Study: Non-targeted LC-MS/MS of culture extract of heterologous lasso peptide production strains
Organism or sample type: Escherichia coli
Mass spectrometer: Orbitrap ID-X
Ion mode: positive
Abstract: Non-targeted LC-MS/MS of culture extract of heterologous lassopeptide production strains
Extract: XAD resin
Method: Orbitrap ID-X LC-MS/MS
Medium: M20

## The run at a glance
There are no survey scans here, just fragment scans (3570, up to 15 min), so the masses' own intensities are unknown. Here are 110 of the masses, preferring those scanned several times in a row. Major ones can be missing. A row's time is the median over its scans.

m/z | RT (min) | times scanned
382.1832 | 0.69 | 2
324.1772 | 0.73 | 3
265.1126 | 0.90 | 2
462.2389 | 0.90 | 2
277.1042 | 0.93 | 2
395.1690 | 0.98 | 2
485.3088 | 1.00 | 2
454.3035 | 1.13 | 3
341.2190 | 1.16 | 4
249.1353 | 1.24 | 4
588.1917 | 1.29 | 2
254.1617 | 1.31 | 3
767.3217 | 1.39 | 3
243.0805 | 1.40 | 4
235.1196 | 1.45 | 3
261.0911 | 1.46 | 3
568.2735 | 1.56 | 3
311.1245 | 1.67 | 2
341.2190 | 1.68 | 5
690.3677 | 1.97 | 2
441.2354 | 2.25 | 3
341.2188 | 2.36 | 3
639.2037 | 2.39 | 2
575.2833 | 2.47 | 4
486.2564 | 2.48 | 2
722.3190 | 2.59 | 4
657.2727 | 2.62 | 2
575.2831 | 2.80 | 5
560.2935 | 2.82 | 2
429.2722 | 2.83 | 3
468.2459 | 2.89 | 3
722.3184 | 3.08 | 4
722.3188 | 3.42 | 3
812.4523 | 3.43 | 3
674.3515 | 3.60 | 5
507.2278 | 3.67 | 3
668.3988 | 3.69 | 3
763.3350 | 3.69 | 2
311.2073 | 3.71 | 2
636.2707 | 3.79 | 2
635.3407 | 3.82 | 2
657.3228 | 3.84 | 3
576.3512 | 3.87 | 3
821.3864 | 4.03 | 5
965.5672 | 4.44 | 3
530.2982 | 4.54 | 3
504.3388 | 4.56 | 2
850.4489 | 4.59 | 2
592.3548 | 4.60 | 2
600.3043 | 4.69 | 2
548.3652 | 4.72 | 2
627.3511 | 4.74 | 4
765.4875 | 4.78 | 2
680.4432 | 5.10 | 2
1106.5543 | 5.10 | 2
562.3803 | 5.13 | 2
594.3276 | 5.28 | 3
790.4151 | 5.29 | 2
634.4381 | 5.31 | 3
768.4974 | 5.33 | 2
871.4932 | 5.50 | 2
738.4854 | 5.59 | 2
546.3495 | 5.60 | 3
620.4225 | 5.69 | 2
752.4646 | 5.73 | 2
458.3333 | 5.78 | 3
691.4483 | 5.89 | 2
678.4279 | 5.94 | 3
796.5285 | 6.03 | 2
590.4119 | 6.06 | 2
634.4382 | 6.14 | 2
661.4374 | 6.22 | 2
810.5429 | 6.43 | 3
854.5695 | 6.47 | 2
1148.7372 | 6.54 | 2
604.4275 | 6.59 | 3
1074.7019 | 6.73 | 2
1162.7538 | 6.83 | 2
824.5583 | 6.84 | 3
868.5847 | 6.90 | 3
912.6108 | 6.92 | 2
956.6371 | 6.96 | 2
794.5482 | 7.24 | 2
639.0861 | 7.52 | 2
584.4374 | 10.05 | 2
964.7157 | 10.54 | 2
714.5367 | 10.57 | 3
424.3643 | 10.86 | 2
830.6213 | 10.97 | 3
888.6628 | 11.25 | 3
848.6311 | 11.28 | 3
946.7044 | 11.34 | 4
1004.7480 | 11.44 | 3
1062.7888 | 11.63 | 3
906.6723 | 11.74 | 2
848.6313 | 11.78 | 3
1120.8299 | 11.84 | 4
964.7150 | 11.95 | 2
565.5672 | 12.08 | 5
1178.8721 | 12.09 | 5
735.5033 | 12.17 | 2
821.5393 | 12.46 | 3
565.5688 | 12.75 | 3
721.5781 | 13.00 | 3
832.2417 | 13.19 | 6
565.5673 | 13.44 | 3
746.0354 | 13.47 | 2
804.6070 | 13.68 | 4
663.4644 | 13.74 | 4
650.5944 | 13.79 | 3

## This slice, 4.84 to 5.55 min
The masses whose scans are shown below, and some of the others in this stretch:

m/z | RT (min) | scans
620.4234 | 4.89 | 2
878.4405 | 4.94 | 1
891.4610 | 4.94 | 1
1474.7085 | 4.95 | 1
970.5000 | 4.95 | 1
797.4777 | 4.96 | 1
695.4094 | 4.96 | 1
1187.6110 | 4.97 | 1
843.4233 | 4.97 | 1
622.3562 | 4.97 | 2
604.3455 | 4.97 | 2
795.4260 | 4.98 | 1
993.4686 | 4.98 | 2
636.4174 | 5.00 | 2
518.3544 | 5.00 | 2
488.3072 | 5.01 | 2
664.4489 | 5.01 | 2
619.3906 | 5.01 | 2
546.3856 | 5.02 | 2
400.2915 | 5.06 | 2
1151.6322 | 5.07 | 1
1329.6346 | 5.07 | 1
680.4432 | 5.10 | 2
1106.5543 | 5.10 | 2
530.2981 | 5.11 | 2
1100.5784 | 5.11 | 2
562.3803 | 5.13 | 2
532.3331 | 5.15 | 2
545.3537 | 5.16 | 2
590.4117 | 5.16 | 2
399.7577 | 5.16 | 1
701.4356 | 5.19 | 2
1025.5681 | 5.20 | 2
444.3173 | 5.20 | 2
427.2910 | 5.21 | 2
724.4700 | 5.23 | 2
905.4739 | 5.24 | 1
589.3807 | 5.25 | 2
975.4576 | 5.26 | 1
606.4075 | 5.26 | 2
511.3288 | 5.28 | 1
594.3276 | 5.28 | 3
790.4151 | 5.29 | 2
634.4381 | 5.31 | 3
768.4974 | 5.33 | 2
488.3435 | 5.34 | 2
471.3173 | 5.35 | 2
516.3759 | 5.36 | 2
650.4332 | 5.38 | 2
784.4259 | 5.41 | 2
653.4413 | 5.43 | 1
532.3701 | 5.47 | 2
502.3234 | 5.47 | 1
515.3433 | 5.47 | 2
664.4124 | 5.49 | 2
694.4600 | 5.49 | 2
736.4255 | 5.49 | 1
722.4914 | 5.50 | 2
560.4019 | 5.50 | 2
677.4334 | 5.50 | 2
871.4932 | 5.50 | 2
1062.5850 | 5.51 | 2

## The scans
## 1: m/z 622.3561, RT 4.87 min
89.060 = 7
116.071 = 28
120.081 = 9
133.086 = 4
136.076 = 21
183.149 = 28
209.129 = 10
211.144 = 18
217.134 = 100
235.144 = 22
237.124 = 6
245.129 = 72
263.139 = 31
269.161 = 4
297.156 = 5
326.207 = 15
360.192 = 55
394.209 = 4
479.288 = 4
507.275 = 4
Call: Tentative composition C29H48N7O8+. Another ion of the same compound would help confirm this. Confidence 0.59.
Assigned peaks: 116.071 C5H10NO2+ | 120.081 C8H10N+ | 136.076 C8H10NO+ | 183.149 C10H19N2O+ | 209.129 C11H17N2O2+ | 211.144 C11H19N2O2+ | 217.134 C13H17N2O+ | 235.144 C13H19N2O2+ | 237.124 C12H17N2O3+ | 245.129 C14H17N2O2+ | 263.139 C14H19N2O3+ | 269.161 C12H21N4O3+ | 297.156 C13H21N4O4+ | 326.207 C16H28N3O4+ | 360.192 C19H26N3O4+ | 394.209 C18H28N5O5+

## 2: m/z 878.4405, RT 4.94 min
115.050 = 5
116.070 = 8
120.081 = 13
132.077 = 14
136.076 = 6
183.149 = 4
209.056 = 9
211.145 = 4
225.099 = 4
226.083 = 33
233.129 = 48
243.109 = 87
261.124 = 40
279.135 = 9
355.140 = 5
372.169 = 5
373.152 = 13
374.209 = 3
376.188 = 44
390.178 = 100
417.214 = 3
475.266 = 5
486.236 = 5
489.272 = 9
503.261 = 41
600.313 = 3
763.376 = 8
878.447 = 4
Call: Likely formula C43H59N9O11 ([M+H]+, ion C43H60N9O11+). Confidence 0.82.
Assigned peaks: 115.050 C4H7N2O2+ | 116.070 C5H10NO2+ | 120.081 C8H10N+ | 132.077 C4H10N3O2+ | 136.076 C8H10NO+ | 209.056 C9H9N2O4+ | 226.083 C9H12N3O4+ | 233.129 C13H17N2O2+ | 243.109 C9H15N4O4+ | 261.124 C14H17N2O3+ | 372.169 C19H18N9+ | 763.376 C38H51N8O9+ | 878.447 C43H60N9O11+ (precursor)

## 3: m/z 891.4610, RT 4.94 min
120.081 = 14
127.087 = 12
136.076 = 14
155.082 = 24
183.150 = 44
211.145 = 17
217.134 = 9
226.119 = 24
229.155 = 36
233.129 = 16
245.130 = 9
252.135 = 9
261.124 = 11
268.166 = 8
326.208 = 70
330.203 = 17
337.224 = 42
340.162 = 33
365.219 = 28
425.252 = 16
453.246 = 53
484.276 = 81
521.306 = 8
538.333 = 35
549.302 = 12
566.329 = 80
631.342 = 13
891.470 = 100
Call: Small ions: 155.082 C7H11N2O2+, 136.076 C8H10NO+, 127.087 C6H11N2O+, 120.081 C8H10N+. Often a marker: 136.076 (tyrosine immonium), 120.081 (phenylalanine immonium); isomers are possible. No formula scored well. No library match.

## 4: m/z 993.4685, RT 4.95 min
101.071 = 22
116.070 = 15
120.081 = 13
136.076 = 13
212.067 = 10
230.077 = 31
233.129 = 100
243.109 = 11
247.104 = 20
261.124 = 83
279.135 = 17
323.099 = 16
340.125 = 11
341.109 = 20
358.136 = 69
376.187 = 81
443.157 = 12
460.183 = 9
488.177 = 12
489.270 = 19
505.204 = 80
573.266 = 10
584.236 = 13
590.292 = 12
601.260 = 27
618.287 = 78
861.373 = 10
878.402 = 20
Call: Likely formula C47H64N10O14 ([M+H]+, ion C47H65N10O14+). Confidence 0.74.
Assigned peaks: 101.071 C4H9N2O+ | 116.070 C5H10NO2+ | 120.081 C8H10N+ | 136.076 C8H10NO+ | 212.067 C8H10N3O4+ | 230.077 C8H12N3O5+ | 233.129 C13H17N2O2+ | 243.109 C9H15N4O4+ | 247.104 C8H15N4O5+ | 261.124 C14H17N2O3+ | 861.373 C37H53N10O14+ | 878.402 C42H56N9O12+

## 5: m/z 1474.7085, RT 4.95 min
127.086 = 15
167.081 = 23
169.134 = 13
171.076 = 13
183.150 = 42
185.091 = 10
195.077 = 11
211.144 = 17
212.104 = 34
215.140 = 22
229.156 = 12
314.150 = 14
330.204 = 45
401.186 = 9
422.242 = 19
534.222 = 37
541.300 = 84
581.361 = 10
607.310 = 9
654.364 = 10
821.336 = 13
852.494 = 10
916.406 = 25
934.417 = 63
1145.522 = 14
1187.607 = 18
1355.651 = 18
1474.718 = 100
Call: Small ions: 171.076 C7H11N2O3+, 169.134 C9H17N2O+, 167.081 C8H11N2O2+, 127.086 C6H11N2O+. No formula scored well. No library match.

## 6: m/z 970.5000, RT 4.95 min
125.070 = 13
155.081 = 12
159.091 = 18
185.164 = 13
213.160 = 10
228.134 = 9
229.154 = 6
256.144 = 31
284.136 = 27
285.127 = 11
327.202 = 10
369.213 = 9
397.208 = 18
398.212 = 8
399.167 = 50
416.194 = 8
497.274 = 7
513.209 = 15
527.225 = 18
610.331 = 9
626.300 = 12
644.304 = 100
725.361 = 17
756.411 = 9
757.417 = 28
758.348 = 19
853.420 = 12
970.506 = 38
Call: Likely formula C45H67N11O13 ([M+H]+, ion C45H68N11O13+). Confidence 0.78.
Assigned peaks: 125.070 C6H9N2O+ | 155.081 C7H11N2O2+ | 159.091 C10H11N2+ | 185.164 C10H21N2O+ | 213.160 C11H21N2O2+ | 228.134 C10H18N3O3+ | 229.154 C11H21N2O3+ | 256.144 C15H18N3O+ | 970.506 C45H68N11O13+ (precursor)

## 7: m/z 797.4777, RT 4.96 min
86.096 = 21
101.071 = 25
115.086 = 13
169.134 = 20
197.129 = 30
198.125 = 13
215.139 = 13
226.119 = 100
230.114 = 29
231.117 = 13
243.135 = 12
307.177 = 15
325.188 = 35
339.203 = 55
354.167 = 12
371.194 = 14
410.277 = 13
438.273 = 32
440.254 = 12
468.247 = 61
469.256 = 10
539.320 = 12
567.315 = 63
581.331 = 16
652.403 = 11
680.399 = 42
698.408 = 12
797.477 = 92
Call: Likely formula C37H64N8O11 ([M+H]+, ion C37H65N8O11+). Confidence 0.83.
Assigned peaks: 86.096 C5H12N+ | 101.071 C4H9N2O+ | 115.086 C5H11N2O+ | 169.134 C9H17N2O+ | 197.129 C10H17N2O2+ | 198.125 C9H16N3O2+ | 215.139 C10H19N2O3+ | 226.119 C10H16N3O3+ | 307.177 C15H23N4O3+ | 410.277 C20H36N5O4+ | 440.254 C25H34N3O4+ | 469.256 C23H37N2O8+ | 652.403 C31H54N7O8+ | 698.408 C32H56N7O10+ (loss of C5H9NO) | 797.477 C37H65N8O11+ (precursor)

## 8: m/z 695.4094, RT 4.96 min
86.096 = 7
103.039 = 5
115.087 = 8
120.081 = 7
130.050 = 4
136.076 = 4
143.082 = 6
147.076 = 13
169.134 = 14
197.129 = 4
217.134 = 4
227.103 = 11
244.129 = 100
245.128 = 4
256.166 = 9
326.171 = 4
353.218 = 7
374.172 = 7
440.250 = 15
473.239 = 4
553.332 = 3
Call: Tentatively CC(C)CC(NC(=O)C(C)NC(=O)C1CCCN1C(=O)C(C)NC(=O)C(N)C(C)C)C(=O)N1CCCC1C(=O)NC(CCC(N)=O)C(=O)O or a related isomer (C32H54N8O9, [M+H]+). Confidence 0.50.
Assigned peaks: 86.096 C5H12N+ | 103.039 C4H7O3+ | 115.087 C5H11N2O+ | 120.081 C8H10N+ | 143.082 C6H11N2O2+ | 147.076 C5H11N2O3+ | 169.134 C9H17N2O+ | 197.129 C10H17N2O2+ | 217.134 C13H17N2O+ | 227.103 C10H15N2O4+ | 244.129 C10H18N3O4+ | 245.128 C14H17N2O2+ | 256.166 C12H22N3O3+ | 440.250 C20H34N5O6+ | 473.239 C24H33N4O6+

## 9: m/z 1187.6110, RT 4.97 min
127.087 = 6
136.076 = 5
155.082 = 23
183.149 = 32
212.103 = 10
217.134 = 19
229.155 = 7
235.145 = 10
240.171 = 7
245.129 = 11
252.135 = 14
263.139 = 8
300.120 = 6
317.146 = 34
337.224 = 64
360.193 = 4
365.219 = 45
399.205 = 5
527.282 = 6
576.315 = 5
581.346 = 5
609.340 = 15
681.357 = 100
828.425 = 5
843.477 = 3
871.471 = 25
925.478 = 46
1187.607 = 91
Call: Likely formula C58H82N12O15 ([M+H]+, ion C58H83N12O15+). Confidence 0.81.
Assigned peaks: 127.087 C6H11N2O+ | 136.076 C8H10NO+ | 155.082 C7H11N2O2+ | 183.149 C10H19N2O+ | 212.103 C9H14N3O3+ | 217.134 C13H17N2O+ | 229.155 C11H21N2O3+ | 235.145 C13H19N2O2+ | 240.171 C12H22N3O2+ | 245.129 C14H17N2O2+ | 252.135 C12H18N3O3+ | 263.139 C14H19N2O3+ | 337.224 C17H29N4O3+ | 1187.607 C58H83N12O15+ (precursor)

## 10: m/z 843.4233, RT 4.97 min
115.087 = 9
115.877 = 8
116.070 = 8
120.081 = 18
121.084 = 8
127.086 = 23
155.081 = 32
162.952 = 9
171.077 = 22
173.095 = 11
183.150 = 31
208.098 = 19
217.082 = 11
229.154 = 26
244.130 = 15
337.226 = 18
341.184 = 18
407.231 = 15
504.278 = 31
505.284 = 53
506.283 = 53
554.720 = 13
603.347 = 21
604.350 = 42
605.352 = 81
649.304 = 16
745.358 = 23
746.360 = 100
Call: Likely formula C38H60N8O12 ([M+Na]+, ion C38H60N8NaO12+). Another ion of the same compound would help confirm this. Confidence 0.87.
Assigned peaks: 115.087 C5H11N2O+ | 116.070 C5H10NO2+ | 120.081 C8H10N+ | 127.086 C6H11N2O+ | 155.081 C7H11N2O2+ | 171.077 C7H11N2O3+ | 173.095 C10H11N3+• | 183.150 C10H19N2O+ | 208.098 C11H14NO3+ | 229.154 C11H21N2O3+ | 337.226 C20H30N2NaO+ | 649.304 C29H46N4NaO11+

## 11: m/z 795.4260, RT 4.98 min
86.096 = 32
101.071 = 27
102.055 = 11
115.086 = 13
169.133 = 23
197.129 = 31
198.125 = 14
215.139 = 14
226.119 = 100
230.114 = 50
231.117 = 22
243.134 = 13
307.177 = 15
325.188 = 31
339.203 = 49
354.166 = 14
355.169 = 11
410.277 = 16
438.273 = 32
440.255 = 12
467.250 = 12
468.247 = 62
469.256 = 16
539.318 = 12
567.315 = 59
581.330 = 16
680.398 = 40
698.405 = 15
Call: Tentative composition C36H59N8O12+. This scan alone may not settle the call. Confidence 0.72.
Assigned peaks: 86.096 C5H12N+ | 101.071 C4H9N2O+ | 102.055 C4H8NO2+ | 115.086 C5H11N2O+ | 169.133 C9H17N2O+ | 197.129 C10H17N2O2+ | 215.139 C10H19N2O3+ | 226.119 C10H16N3O3+ | 230.114 C9H16N3O4+ | 307.177 C15H23N4O3+ | 410.277 C20H36N5O4+ | 440.255 C25H34N3O4+ | 680.398 C32H54N7O9+

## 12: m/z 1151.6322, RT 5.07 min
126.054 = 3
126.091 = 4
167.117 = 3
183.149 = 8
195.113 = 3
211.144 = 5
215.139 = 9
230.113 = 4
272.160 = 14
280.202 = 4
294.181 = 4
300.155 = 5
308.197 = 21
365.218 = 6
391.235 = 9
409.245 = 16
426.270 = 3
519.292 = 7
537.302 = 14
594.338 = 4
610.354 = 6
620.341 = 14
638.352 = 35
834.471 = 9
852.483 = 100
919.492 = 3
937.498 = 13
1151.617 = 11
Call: Tentative composition C52H87N12O17+. Confidence 0.78.
Assigned peaks: 183.149 C10H19N2O+ | 211.144 C11H19N2O2+ | 215.139 C10H19N2O3+ | 230.113 C9H16N3O4+ | 272.160 C12H22N3O4+ | 294.181 C15H24N3O3+ | 308.197 C16H26N3O3+

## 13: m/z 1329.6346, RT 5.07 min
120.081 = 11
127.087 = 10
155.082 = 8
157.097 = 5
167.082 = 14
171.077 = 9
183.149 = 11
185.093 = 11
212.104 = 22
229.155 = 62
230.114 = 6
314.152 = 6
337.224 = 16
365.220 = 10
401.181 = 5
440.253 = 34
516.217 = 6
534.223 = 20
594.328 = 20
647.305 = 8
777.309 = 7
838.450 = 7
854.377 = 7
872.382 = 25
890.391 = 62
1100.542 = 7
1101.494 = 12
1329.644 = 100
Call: Small ions: 171.077 C7H11N2O3+, 167.082 C8H11N2O2+, 157.097 C7H13N2O2+, 155.082 C7H11N2O2+, 127.087 C6H11N2O+, 120.081 C8H10N+. Often a marker: 120.081 (phenylalanine immonium); isomers are possible. No formula scored well. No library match.

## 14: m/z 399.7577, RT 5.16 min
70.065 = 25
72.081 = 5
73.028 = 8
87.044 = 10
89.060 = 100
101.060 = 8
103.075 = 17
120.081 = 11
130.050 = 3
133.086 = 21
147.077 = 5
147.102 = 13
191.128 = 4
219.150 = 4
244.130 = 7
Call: Small ions: 147.102 C7H15O3+, 120.081 C8H10N+, 103.075 C5H11O2+, 101.060 C5H9O2+, 89.060 C4H9O2+, 87.044 C4H7O2+, 73.028 C3H5O2+, 70.065 C4H8N+. Often a marker: 89.060 (polyethylene glycol unit), 70.065 (proline immonium); isomers are possible. No formula scored well. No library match.

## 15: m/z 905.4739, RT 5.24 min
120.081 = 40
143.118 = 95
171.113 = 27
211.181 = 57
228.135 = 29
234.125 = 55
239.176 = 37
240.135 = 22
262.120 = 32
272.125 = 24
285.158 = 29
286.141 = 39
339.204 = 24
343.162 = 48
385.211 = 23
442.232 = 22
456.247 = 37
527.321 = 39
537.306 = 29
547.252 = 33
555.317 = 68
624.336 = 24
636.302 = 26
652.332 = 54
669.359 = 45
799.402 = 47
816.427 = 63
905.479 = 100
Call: Small ions: 171.113 C8H15N2O2+, 143.118 C7H15N2O+, 120.081 C8H10N+. Often a marker: 120.081 (phenylalanine immonium); isomers are possible. No formula scored well. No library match.

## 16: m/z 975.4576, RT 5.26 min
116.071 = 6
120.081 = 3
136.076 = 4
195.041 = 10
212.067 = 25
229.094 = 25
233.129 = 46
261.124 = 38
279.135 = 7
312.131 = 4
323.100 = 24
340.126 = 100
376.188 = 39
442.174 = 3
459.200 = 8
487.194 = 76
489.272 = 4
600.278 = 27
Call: Tentative composition C47H63N10O13+. Confidence 0.60.
Assigned peaks: 116.071 C5H10NO2+ | 136.076 C8H10NO+ | 233.129 C13H17N2O2+ | 261.124 C14H17N2O3+

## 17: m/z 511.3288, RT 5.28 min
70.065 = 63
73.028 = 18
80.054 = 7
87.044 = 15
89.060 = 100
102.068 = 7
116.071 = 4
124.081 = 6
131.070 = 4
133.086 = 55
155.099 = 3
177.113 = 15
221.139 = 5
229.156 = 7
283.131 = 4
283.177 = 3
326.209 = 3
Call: Small ions: 89.060 C4H9O2+, 87.044 C4H7O2+, 73.028 C3H5O2+, 70.065 C4H8N+. Often a marker: 89.060 (polyethylene glycol unit), 70.065 (proline immonium); isomers are possible. No formula scored well. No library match.

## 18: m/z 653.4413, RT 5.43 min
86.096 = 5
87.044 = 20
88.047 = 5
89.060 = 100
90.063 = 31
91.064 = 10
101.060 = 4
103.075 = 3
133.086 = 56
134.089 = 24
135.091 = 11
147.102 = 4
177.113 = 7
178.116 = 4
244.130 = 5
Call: Small ions: 89.060 C4H9O2+, 87.044 C4H7O2+. Often a marker: 89.060 (polyethylene glycol unit); isomers are possible. No formula scored well. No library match.

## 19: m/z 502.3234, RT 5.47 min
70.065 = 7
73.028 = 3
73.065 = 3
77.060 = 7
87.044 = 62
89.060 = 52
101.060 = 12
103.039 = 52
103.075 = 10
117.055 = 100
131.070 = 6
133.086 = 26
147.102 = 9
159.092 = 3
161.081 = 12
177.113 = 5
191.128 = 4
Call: Likely formula C22H44O11 ([M+NH4]+, ion C22H48NO11+). Confidence 0.98. Likely class: Carboxylic acids and derivatives.
Assigned peaks: 77.060 C3H9O2+ | 87.044 C4H7O2+ | 89.060 C4H9O2+ | 101.060 C5H9O2+ | 103.039 C4H7O3+ | 103.075 C5H11O2+ | 117.055 C5H9O3+ | 131.070 C6H11O3+ | 147.102 C7H15O3+ | 161.081 C7H13O4+ | 177.113 C8H17O4+
Candidates for C22H44O11 [M+NH4]+, with the chance of each: COC(=O)COCCOCCOCCOCCOCCOCCOCCOCCOC(C)C: 0.24 | CC(C)(C)OC(=O)COCCOCCOCCOCCOCCOCCOCCOCCO: 0.10 | not listed: 0.66

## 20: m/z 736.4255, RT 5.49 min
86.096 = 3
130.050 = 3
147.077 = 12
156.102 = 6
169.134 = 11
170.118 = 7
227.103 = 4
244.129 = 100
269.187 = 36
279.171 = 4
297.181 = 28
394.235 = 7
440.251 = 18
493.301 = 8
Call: Likely formula C35H57N7O10 ([M+H]+, ion C35H58N7O10+). Confidence 0.97.
Assigned peaks: 147.077 C5H11N2O3+ | 156.102 C8H14NO2+ | 169.134 C9H17N2O+ | 170.118 C9H16NO2+ | 227.103 C10H15N2O4+ | 244.129 C10H18N3O4+ | 269.187 C14H25N2O3+ | 279.171 C15H23N2O3+

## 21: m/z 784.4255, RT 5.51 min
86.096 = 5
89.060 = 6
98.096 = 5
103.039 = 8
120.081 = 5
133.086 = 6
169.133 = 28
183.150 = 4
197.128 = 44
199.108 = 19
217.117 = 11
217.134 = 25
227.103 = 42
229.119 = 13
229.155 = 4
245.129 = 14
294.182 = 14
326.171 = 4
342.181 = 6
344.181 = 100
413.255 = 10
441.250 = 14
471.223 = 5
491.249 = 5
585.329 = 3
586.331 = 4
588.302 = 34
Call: Likely formula C39H57N7O10 ([M+H]+, ion C39H58N7O10+). Confidence 0.95. Likely class: Carboxylic acids and derivatives.
Assigned peaks: 86.096 C5H12N+ | 98.096 C6H12N+ | 103.039 C4H7O3+ | 120.081 C8H10N+ | 169.133 C9H17N2O+ | 183.150 C10H19N2O+ | 197.128 C10H17N2O2+ | 199.108 C9H15N2O3+ | 217.134 C13H17N2O+ | 227.103 C10H15N2O4+ | 229.119 C10H17N2O4+ | 245.129 C14H17N2O2+ | 294.182 C15H24N3O3+ | 326.171 C15H24N3O5+ | 342.181 C19H24N3O3+ | 344.181 C15H26N3O6+ | 413.255 C23H33N4O3+ | 491.249 C24H35N4O7+ | 588.302 C29H42N5O8+
Candidates for C39H57N7O10 [M+H]+, with the chance of each: CC(C)C(NC(=O)C(CCC(=O)O)NC(=O)C1CCCN1C(=O)C(Cc1ccccc1)NC(=O)C1CCCN1C(=O)C(NC(=O)C1CCCN1)C(C)C)C(=O)O (in silico): 0.07 | CC(C)C(N)C(=O)N1CCCC1C(=O)N1CCCC1C(=O)NC(Cc1ccccc1)C(=O)N1CCCC1C(=O)NC(CCC(=O)O)C(=O)NC(C(=O)O)C(C)C (in silico): 0.04 | not listed: 0.89

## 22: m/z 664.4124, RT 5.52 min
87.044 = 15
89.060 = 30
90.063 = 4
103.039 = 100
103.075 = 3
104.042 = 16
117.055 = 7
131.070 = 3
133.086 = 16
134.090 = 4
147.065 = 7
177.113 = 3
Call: Likely formula C29H58O15 ([M+NH4]+, ion C29H62NO15+). Confidence 0.98.
Assigned peaks: 87.044 C4H7O2+ | 89.060 C4H9O2+ | 103.039 C4H7O3+ | 117.055 C5H9O3+ | 147.065 C6H11O4+

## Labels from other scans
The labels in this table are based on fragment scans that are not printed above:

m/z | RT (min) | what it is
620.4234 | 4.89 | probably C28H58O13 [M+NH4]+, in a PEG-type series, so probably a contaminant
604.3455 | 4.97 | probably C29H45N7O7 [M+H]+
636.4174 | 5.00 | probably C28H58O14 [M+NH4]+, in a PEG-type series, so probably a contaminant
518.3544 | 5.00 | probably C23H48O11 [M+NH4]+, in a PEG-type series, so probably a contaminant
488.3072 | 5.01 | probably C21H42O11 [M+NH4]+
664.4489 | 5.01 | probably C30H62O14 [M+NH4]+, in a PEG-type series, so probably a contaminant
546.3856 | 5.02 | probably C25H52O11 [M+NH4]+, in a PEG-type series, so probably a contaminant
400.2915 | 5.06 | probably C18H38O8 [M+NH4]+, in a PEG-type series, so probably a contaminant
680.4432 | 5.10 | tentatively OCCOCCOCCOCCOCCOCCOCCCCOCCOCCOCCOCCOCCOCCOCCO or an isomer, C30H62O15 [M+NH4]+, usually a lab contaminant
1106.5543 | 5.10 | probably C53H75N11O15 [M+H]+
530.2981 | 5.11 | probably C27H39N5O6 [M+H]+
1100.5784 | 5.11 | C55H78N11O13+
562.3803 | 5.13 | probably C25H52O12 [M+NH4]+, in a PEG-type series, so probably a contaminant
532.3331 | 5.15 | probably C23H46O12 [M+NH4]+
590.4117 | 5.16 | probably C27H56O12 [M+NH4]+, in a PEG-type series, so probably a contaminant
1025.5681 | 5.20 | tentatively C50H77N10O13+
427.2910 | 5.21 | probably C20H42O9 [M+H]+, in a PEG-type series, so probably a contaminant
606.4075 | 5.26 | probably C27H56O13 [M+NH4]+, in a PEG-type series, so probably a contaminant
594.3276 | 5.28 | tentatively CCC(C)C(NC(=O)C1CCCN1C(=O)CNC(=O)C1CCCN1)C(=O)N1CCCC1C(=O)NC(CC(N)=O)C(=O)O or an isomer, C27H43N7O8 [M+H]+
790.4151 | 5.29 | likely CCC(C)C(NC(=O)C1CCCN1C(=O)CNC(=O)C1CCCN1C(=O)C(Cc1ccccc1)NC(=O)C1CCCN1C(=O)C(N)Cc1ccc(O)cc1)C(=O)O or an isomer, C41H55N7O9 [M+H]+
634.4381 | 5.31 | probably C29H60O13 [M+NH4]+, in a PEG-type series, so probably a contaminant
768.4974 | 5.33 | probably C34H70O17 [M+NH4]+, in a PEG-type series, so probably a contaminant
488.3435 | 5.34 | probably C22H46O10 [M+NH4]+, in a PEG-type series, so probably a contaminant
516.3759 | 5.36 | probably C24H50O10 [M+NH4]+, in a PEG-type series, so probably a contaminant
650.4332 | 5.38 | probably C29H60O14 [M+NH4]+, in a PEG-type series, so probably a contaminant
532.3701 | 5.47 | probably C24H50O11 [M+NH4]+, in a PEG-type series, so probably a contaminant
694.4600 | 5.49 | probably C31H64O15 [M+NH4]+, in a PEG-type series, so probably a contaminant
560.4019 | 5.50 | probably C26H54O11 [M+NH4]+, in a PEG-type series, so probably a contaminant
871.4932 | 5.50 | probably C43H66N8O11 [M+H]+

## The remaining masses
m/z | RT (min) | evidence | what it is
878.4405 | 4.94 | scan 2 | probably C43H59N9O11 [M+H]+
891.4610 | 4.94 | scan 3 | unassigned
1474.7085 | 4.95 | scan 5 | unassigned
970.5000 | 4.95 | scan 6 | probably C45H67N11O13 [M+H]+
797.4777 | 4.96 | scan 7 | probably C37H64N8O11 [M+H]+
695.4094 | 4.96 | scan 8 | tentatively CC(C)CC(NC(=O)C(C)NC(=O)C1CCCN1C(=O)C(C)NC(=O)C(N)C(C)C)C(=O)N1CCCC1C(=O)NC(CCC(N)=O)C(=O)O or an isomer, C32H54N8O9 [M+H]+
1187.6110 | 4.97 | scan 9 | probably C58H82N12O15 [M+H]+
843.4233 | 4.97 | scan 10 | probably C38H60N8O12 [M+Na]+
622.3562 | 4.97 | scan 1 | tentatively C29H48N7O8+
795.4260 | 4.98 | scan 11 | tentatively C36H59N8O12+
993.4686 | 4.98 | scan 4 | probably C47H64N10O14 [M+H]+
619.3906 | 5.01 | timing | probably [M+H]+ of the molecule that gives 636.4174 (C28H58O14), in a PEG-type series, so probably a contaminant
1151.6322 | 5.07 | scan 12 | tentatively C52H87N12O17+
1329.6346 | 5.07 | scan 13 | unassigned
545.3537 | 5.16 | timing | probably [M+H]+ of the molecule that gives 562.3803 (C25H52O12), in a PEG-type series, so probably a contaminant
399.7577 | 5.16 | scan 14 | unassigned
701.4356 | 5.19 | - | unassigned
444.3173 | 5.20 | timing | probably [M+NH4]+ of the molecule that gives 427.2910 (C20H42O9), in a PEG-type series, so probably a contaminant
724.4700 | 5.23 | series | likely a PEG-type polymer or detergent, one of a series 44.026 Da apart in neutral mass
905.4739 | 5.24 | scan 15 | unassigned
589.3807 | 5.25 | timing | probably [M+H]+ of the molecule that gives 606.4075 (C27H56O13), in a PEG-type series, so probably a contaminant
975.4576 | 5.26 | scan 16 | tentatively C47H63N10O13+
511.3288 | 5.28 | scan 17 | unassigned
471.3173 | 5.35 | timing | probably [M+H]+ of the molecule that gives 488.3435 (C22H46O10), in a PEG-type series, so probably a contaminant
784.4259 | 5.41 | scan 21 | probably C39H57N7O10 [M+H]+
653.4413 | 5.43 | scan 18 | unassigned
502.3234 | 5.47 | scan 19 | probably C22H44O11 [M+NH4]+, in a PEG-type series, so probably a contaminant
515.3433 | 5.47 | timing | probably [M+H]+ of the molecule that gives 532.3701 (C24H50O11), in a PEG-type series, so probably a contaminant
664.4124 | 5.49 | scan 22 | probably C29H58O15 [M+NH4]+, in a PEG-type series, so probably a contaminant
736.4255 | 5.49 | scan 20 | probably C35H57N7O10 [M+H]+
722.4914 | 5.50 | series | likely a PEG-type polymer or detergent, one of a series 44.026 Da apart in neutral mass
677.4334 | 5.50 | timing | probably [M+H]+ of the molecule that gives 694.4600 (C31H64O15), in a PEG-type series, so probably a contaminant
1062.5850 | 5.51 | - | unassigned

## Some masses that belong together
- At 5.00 min, 2 masses probably come from one molecule, C28H58O14, in a PEG-type series, so probably a contaminant: 636.4174 [M+NH4]+ and 619.3906 [M+H]+.
- At 5.13 min, 2 masses probably come from one molecule, C25H52O12, in a PEG-type series, so probably a contaminant: 562.3803 [M+NH4]+ and 545.3537 [M+H]+.
- At 5.21 min, 2 masses probably come from one molecule, C20H42O9, in a PEG-type series, so probably a contaminant: 427.2910 [M+H]+ and 444.3173 [M+NH4]+.
- At 5.26 min, 2 masses probably come from one molecule, C27H56O13, in a PEG-type series, so probably a contaminant: 606.4075 [M+NH4]+ and 589.3807 [M+H]+.
- At 5.34 min, 2 masses probably come from one molecule, C22H46O10, in a PEG-type series, so probably a contaminant: 488.3435 [M+NH4]+ and 471.3173 [M+H]+.
- At 5.47 min, 2 masses probably come from one molecule, C24H50O11, in a PEG-type series, so probably a contaminant: 532.3701 [M+NH4]+ and 515.3433 [M+H]+.
- At 5.49 min, 2 masses probably come from one molecule, C31H64O15, in a PEG-type series, so probably a contaminant: 694.4600 [M+NH4]+ and 677.4334 [M+H]+.